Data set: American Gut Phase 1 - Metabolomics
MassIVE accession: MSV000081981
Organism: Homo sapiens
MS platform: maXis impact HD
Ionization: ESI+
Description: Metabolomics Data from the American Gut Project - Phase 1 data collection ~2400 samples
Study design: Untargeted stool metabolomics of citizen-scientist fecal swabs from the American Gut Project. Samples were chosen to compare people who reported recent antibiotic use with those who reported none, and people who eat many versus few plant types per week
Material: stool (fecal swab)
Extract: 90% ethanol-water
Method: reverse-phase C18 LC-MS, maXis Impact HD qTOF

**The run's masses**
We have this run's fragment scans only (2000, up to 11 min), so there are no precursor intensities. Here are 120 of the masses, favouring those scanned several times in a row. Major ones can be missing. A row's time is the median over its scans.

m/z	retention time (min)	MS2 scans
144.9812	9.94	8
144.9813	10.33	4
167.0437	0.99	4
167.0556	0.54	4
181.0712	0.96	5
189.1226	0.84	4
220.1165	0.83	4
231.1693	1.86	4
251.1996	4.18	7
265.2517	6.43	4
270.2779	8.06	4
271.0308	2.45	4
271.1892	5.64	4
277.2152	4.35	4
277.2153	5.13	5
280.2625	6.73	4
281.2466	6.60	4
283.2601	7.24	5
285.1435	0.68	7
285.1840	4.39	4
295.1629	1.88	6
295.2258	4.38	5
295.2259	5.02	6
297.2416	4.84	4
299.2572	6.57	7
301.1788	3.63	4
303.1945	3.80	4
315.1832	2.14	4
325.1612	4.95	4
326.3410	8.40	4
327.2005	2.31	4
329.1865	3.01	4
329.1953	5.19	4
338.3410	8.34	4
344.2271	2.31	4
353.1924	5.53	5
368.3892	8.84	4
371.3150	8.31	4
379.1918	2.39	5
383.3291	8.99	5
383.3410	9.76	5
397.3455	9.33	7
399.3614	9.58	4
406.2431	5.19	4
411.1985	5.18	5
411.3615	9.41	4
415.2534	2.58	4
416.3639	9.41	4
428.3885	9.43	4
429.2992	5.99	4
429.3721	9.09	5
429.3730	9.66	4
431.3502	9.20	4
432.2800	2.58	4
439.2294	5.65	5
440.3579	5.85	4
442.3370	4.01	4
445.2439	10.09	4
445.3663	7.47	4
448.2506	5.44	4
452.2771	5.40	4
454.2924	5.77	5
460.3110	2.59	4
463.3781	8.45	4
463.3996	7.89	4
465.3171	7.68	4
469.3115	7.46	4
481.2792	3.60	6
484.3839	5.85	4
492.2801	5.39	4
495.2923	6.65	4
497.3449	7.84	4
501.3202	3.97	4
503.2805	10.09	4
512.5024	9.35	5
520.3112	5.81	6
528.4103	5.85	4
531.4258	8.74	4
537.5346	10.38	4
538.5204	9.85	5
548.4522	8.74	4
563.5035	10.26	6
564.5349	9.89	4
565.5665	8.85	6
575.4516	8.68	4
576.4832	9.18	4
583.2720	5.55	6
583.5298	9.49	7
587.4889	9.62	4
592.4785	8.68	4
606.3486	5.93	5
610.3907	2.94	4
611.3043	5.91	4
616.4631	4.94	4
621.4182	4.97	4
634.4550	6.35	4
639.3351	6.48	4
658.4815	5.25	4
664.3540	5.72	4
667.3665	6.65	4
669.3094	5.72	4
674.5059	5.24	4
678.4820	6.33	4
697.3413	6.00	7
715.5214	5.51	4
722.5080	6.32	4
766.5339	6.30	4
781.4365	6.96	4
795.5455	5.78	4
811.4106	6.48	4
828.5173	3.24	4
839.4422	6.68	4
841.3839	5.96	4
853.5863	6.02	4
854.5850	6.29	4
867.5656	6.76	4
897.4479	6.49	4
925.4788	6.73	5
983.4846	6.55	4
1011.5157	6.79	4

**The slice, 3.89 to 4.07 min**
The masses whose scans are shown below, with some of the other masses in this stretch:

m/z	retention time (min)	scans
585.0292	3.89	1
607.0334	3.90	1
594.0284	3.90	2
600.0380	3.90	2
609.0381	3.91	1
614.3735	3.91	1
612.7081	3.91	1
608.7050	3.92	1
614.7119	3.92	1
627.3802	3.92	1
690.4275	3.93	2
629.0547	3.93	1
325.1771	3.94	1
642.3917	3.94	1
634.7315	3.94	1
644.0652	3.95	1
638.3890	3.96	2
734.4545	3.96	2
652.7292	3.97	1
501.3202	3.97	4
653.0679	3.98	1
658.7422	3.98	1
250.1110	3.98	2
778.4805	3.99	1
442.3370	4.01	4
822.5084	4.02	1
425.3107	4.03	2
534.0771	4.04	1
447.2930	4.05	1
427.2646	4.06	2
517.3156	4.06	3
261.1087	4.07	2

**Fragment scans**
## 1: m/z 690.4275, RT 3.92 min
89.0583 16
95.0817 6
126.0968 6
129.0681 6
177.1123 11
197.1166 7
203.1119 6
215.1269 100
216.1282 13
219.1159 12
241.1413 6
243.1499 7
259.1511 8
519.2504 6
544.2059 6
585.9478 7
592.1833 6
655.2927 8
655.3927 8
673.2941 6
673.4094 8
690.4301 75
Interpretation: Low-mass fragments fit 129.0681 C10H9+, 89.0583 C4H9O2+.

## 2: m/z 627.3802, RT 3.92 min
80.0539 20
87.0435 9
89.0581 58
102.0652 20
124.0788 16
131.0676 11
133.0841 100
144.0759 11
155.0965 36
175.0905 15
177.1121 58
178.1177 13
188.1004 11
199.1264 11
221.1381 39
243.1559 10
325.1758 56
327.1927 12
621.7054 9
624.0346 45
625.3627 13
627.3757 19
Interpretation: Low-mass fragments fit 102.0652 C3H8N3O+, 87.0435 C4H7O2+.

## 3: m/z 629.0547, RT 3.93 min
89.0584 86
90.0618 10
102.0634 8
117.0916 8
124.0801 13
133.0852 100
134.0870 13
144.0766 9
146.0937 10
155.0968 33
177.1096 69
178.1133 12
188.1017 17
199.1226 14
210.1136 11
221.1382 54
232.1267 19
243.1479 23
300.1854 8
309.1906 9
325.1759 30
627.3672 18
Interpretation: Low-mass fragments fit 133.0852 C6H13O3+, 89.0584 C4H9O2+.

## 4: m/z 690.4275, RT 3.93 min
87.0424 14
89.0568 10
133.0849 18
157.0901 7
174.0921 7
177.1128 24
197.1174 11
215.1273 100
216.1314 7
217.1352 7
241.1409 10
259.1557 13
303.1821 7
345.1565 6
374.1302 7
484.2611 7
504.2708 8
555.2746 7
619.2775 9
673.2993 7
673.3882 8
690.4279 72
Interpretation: Low-mass fragments fit 133.0849 C6H13O3+.

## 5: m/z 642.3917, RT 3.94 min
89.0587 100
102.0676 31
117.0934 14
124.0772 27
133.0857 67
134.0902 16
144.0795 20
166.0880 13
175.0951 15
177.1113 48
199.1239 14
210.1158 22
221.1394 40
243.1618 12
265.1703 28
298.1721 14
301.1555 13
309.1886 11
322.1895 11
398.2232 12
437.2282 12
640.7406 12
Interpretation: Low-mass fragments fit 144.0795 C10H10N+, 89.0587 C4H9O2+.

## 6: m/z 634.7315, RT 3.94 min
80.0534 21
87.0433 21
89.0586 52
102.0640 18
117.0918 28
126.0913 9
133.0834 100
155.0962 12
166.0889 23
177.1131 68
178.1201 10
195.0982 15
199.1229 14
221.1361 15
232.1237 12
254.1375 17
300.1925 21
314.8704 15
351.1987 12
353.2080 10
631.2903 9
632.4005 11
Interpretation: Low-mass fragments fit 89.0586 C4H9O2+, 87.0433 C4H7O2+.

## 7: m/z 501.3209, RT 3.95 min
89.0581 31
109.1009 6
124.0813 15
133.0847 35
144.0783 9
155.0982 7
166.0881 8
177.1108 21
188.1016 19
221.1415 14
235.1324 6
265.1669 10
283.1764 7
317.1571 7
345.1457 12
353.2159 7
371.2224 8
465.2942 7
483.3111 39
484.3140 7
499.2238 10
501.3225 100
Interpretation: Low-mass fragments fit 133.0847 C6H13O3+, 109.1009 C8H13+.

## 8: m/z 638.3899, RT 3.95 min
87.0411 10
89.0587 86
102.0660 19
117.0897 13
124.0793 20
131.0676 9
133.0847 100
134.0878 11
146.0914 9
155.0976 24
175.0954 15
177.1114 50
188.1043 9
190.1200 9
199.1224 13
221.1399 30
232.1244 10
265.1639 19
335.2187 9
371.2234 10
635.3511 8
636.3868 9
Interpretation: Best ion formula, uncertain: C27H60NO15+. A better scan would help confirm this.
Fragment ions: 371.2234 C16H35O9+; 335.2187 C20H31O4+; 265.1639 C15H23NO3+•; 221.1399 C13H19NO2+•; 177.1114 C8H17O4+; 175.0954 C8H15O4+; 133.0847 C6H13O3+; 117.0897 C6H13O2+; 89.0587 C4H9O2+

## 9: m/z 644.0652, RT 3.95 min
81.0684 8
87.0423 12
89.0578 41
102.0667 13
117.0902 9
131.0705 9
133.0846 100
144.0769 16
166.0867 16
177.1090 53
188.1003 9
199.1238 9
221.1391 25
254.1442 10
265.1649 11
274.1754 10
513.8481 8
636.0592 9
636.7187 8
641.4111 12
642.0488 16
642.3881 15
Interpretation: Low-mass fragments fit 117.0902 C6H13O2+, 81.0684 C6H9+.

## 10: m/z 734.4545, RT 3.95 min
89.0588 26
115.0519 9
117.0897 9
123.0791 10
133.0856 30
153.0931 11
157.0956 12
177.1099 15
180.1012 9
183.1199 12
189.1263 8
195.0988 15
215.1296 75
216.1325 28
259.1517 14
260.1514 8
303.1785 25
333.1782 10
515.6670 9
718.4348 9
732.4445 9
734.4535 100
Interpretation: Low-mass fragments fit 89.0588 C4H9O2+.

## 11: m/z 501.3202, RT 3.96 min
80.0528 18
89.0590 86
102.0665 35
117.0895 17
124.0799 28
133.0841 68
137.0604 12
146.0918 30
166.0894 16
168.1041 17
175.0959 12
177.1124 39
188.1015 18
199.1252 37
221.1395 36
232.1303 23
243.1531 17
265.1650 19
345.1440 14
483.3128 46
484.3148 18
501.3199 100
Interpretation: Low-mass fragments fit 89.0590 C4H9O2+.

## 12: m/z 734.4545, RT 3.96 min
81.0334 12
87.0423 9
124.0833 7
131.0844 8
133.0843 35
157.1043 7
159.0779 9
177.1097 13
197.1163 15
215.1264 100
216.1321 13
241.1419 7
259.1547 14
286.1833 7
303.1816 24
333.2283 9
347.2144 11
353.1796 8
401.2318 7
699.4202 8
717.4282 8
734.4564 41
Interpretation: Best ion formula, uncertain: C33H68NO16+. A better scan would help confirm this.
Fragment ions: 303.1816 C18H25NO3+•; 259.1547 C16H21NO2+•; 241.1419 C13H21O4+; 215.1264 C11H19O4+; 197.1163 C11H17O3+; 177.1097 C8H17O4+; 133.0843 C6H13O3+; 131.0844 C10H11+; 87.0423 C4H7O2+; 81.0334 C5H5O+

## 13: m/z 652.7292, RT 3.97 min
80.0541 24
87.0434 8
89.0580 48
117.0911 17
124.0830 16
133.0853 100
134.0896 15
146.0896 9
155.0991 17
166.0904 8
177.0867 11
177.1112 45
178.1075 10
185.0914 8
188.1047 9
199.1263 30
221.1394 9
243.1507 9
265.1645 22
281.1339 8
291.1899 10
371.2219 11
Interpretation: Low-mass fragments fit 133.0853 C6H13O3+, 87.0434 C4H7O2+.

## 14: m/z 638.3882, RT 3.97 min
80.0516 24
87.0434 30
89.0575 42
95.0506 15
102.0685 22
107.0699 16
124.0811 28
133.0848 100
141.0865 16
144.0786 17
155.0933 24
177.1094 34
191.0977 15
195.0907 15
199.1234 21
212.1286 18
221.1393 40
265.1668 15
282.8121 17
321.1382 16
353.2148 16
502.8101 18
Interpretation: Low-mass fragments fit 133.0848 C6H13O3+, 107.0699 C4H11O3+, 87.0434 C4H7O2+.

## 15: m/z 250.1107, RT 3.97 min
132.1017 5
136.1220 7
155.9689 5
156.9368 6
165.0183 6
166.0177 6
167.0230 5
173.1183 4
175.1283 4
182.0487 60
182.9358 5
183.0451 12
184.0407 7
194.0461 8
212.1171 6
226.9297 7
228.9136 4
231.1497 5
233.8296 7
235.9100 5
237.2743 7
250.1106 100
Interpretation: Best ion formula, uncertain: C11H16N5S+. A better scan would help confirm this.
Ranked candidates for C11H15N5S [M+H]+: N-(3-methylbut-2-enyl)-2-methylsulfanyl-7H-purin-6-amine, CSc1nc(NCC=C(C)C)c2[nH]cnc2n1 0.26; something else 0.74
Fragment ions: 250.1106 precursor; 182.0487 C6H8N5S+ (C5H8 lost); 166.0177 C5H4N5S+ (C6H12 lost)

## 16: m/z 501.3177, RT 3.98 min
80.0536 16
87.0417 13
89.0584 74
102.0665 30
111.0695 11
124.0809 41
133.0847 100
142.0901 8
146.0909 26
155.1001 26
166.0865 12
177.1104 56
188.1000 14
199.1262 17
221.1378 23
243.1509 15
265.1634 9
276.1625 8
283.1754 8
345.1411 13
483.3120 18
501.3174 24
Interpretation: Low-mass fragments fit 146.0909 C5H12N3O2+, 133.0847 C6H13O3+, 89.0584 C4H9O2+.

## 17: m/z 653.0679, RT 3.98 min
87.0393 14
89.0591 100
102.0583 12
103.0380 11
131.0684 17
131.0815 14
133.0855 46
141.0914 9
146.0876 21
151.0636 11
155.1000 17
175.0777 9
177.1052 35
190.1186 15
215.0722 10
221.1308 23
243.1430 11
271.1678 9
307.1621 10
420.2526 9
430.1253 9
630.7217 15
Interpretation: Low-mass fragments fit 133.0855 C6H13O3+, 103.0380 C4H7O3+, 89.0591 C4H9O2+.

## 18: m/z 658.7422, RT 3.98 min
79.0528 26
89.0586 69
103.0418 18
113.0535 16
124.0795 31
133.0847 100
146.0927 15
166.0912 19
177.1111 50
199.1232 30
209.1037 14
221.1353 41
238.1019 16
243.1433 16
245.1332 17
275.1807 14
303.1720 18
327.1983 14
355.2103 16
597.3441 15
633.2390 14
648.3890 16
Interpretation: Low-mass fragments fit 133.0847 C6H13O3+, 89.0586 C4H9O2+, 79.0528 C6H7+.

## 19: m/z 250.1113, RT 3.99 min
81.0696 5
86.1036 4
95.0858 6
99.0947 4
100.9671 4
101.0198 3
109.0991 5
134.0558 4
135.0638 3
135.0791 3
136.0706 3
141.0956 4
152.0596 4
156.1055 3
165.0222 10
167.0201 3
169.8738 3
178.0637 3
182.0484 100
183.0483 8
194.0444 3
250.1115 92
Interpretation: Precursor loses C5H8 to 182.0484. Low-mass fragments fit 81.0696 C6H9+.

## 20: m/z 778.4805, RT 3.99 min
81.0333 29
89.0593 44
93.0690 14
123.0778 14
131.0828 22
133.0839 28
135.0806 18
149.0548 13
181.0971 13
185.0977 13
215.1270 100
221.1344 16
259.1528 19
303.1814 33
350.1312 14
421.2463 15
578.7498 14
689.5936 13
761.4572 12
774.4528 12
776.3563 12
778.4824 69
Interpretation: Low-mass fragments fit 93.0690 C7H9+, 89.0593 C4H9O2+, 81.0333 C5H5O+.

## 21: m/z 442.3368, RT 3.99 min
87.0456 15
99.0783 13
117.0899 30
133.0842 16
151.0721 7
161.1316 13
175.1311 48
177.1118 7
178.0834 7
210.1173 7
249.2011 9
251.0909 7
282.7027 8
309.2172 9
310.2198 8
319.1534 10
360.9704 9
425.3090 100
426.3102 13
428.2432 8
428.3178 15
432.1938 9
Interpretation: [M+NH4]+ of C21H44O8; a weak lead is PPG (7), CC(O)COC(C)COC(C)COC(C)COC(C)COC(C)COC(C)CO or something close to it. A better scan would help confirm this.
Ranked candidates for C21H44O8 [M+NH4]+: PPG (7), CC(O)COC(C)COC(C)COC(C)COC(C)COC(C)COC(C)CO 0.32; CC(O)COCC(C)OCC(C)OCC(C)OCC(C)OCC(C)OCC(C)O 0.04; something else 0.64
Fragment ions: 425.3090 C21H45O8+ (NH3 lost); 310.2198 C14H32NO6+ (C7H16O2 lost); 175.1311 C9H19O3+; 161.1316 C12H17+; 133.0842 C6H13O3+; 117.0899 C6H13O2+

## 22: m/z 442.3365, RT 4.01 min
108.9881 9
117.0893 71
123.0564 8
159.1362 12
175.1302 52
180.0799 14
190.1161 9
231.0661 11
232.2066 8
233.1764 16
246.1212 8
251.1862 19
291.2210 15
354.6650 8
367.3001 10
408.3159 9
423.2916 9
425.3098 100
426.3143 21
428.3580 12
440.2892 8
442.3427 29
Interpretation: Best ion formula, uncertain: C21H48NO8+.

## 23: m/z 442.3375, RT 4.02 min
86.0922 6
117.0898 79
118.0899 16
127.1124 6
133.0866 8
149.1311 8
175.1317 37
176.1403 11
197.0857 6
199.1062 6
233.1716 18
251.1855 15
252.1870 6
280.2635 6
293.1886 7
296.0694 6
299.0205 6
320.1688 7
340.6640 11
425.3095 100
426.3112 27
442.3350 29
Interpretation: Best ion formula, uncertain: C21H48NO8+. A better scan would help confirm this.

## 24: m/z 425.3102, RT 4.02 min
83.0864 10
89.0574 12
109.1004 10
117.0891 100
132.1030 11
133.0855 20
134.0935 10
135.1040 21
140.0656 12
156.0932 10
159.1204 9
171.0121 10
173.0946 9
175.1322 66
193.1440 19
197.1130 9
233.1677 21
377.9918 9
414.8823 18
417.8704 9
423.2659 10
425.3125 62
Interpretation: Elutes with scan 21, and together they fit one molecule, C21H44O8, as [M+NH4]+ there and [M+H]+ here. Without that clue: Low-mass fragments fit 133.0855 C6H13O3+, 109.1004 C8H13+.

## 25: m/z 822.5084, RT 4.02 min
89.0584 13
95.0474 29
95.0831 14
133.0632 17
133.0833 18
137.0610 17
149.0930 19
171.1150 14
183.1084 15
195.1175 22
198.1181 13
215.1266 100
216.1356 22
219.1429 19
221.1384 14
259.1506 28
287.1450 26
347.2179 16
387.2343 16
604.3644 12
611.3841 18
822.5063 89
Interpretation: Best ion formula, uncertain: C48H72NO10+. Another ion of the same compound would help confirm this.
Fragment ions: 822.5063 precursor; 387.2343 C20H35O7+; 347.2179 C21H31O4+; 259.1506 C13H23O5+; 216.1356 C14H18NO+; 215.1266 C11H19O4+; 171.1150 C13H15+; 133.0632 C9H9O+; 95.0474 C6H7O+

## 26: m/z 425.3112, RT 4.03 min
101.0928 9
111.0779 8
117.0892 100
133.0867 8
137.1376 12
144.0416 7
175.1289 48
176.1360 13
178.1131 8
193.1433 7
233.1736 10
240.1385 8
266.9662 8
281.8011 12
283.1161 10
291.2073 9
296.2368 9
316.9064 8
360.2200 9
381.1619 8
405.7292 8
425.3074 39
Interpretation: Elutes with scan 21, and the two masses fit one molecule, C21H44O8, as [M+NH4]+ there and [M+H]+ here. [M+H]+ of C21H44O8; best candidate, uncertain: PPG (7), CC(O)COC(C)COC(C)COC(C)COC(C)COC(C)COC(C)CO. A better scan would help confirm this.
Ranked candidates for C21H44O8 [M+H]+: PPG (7), CC(O)COC(C)COC(C)COC(C)COC(C)COC(C)COC(C)CO 0.65; something else 0.35
Fragment ions: 425.3074 precursor; 233.1736 C12H25O4+ (C9H20O4 lost); 117.0892 C6H13O2+

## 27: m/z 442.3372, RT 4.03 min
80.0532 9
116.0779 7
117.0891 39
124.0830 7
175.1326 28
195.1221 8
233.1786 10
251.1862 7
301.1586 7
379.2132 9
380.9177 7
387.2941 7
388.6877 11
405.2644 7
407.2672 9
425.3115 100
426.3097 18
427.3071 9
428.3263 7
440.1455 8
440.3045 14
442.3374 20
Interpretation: Best ion formula, uncertain: C21H48NO8+. A better scan would help confirm this.

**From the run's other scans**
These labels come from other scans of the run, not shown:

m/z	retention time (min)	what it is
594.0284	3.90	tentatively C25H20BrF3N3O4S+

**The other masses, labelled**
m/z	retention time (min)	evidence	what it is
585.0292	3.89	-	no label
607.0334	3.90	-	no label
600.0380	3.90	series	probably a PEG-type polymer or detergent, in a series 44.026 Da apart in neutral mass
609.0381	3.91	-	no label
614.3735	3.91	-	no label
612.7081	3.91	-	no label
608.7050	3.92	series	probably a PEG-type polymer or detergent, in a series 44.026 Da apart in neutral mass
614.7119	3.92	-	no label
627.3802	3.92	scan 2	no label
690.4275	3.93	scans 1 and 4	no label
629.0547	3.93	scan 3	no label
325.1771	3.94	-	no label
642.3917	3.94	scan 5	no label
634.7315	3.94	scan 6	no label
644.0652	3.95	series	probably a PEG-type polymer or detergent, in a series 44.026 Da apart in neutral mass
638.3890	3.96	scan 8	tentatively C27H60NO15+
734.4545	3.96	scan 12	tentatively C33H68NO16+
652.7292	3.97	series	probably a PEG-type polymer or detergent, in a series 44.026 Da apart in neutral mass
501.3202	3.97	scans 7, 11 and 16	no label
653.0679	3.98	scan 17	no label
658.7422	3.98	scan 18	no label
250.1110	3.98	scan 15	tentatively C11H16N5S+
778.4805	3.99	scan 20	no label
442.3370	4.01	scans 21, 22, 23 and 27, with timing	probably [M+NH4]+ of the molecule that gives 425.3107 (tentatively PPG (7)), usually a lab contaminant
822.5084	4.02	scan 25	tentatively C48H72NO10+
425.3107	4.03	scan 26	tentatively PPG (7), C21H44O8 [M+H]+, usually a lab contaminant
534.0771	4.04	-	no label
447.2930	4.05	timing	probably [M+Na]+ of the molecule that gives 425.3107 (tentatively PPG (7)), usually a lab contaminant
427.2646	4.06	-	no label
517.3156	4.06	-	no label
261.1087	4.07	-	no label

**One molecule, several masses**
- At 4.03 min, 3 masses probably come from one molecule, tentatively PPG (7) (C21H44O8), usually a lab contaminant: 425.3107 [M+H]+, 447.2930 [M+Na]+ and 442.3370 [M+NH4]+.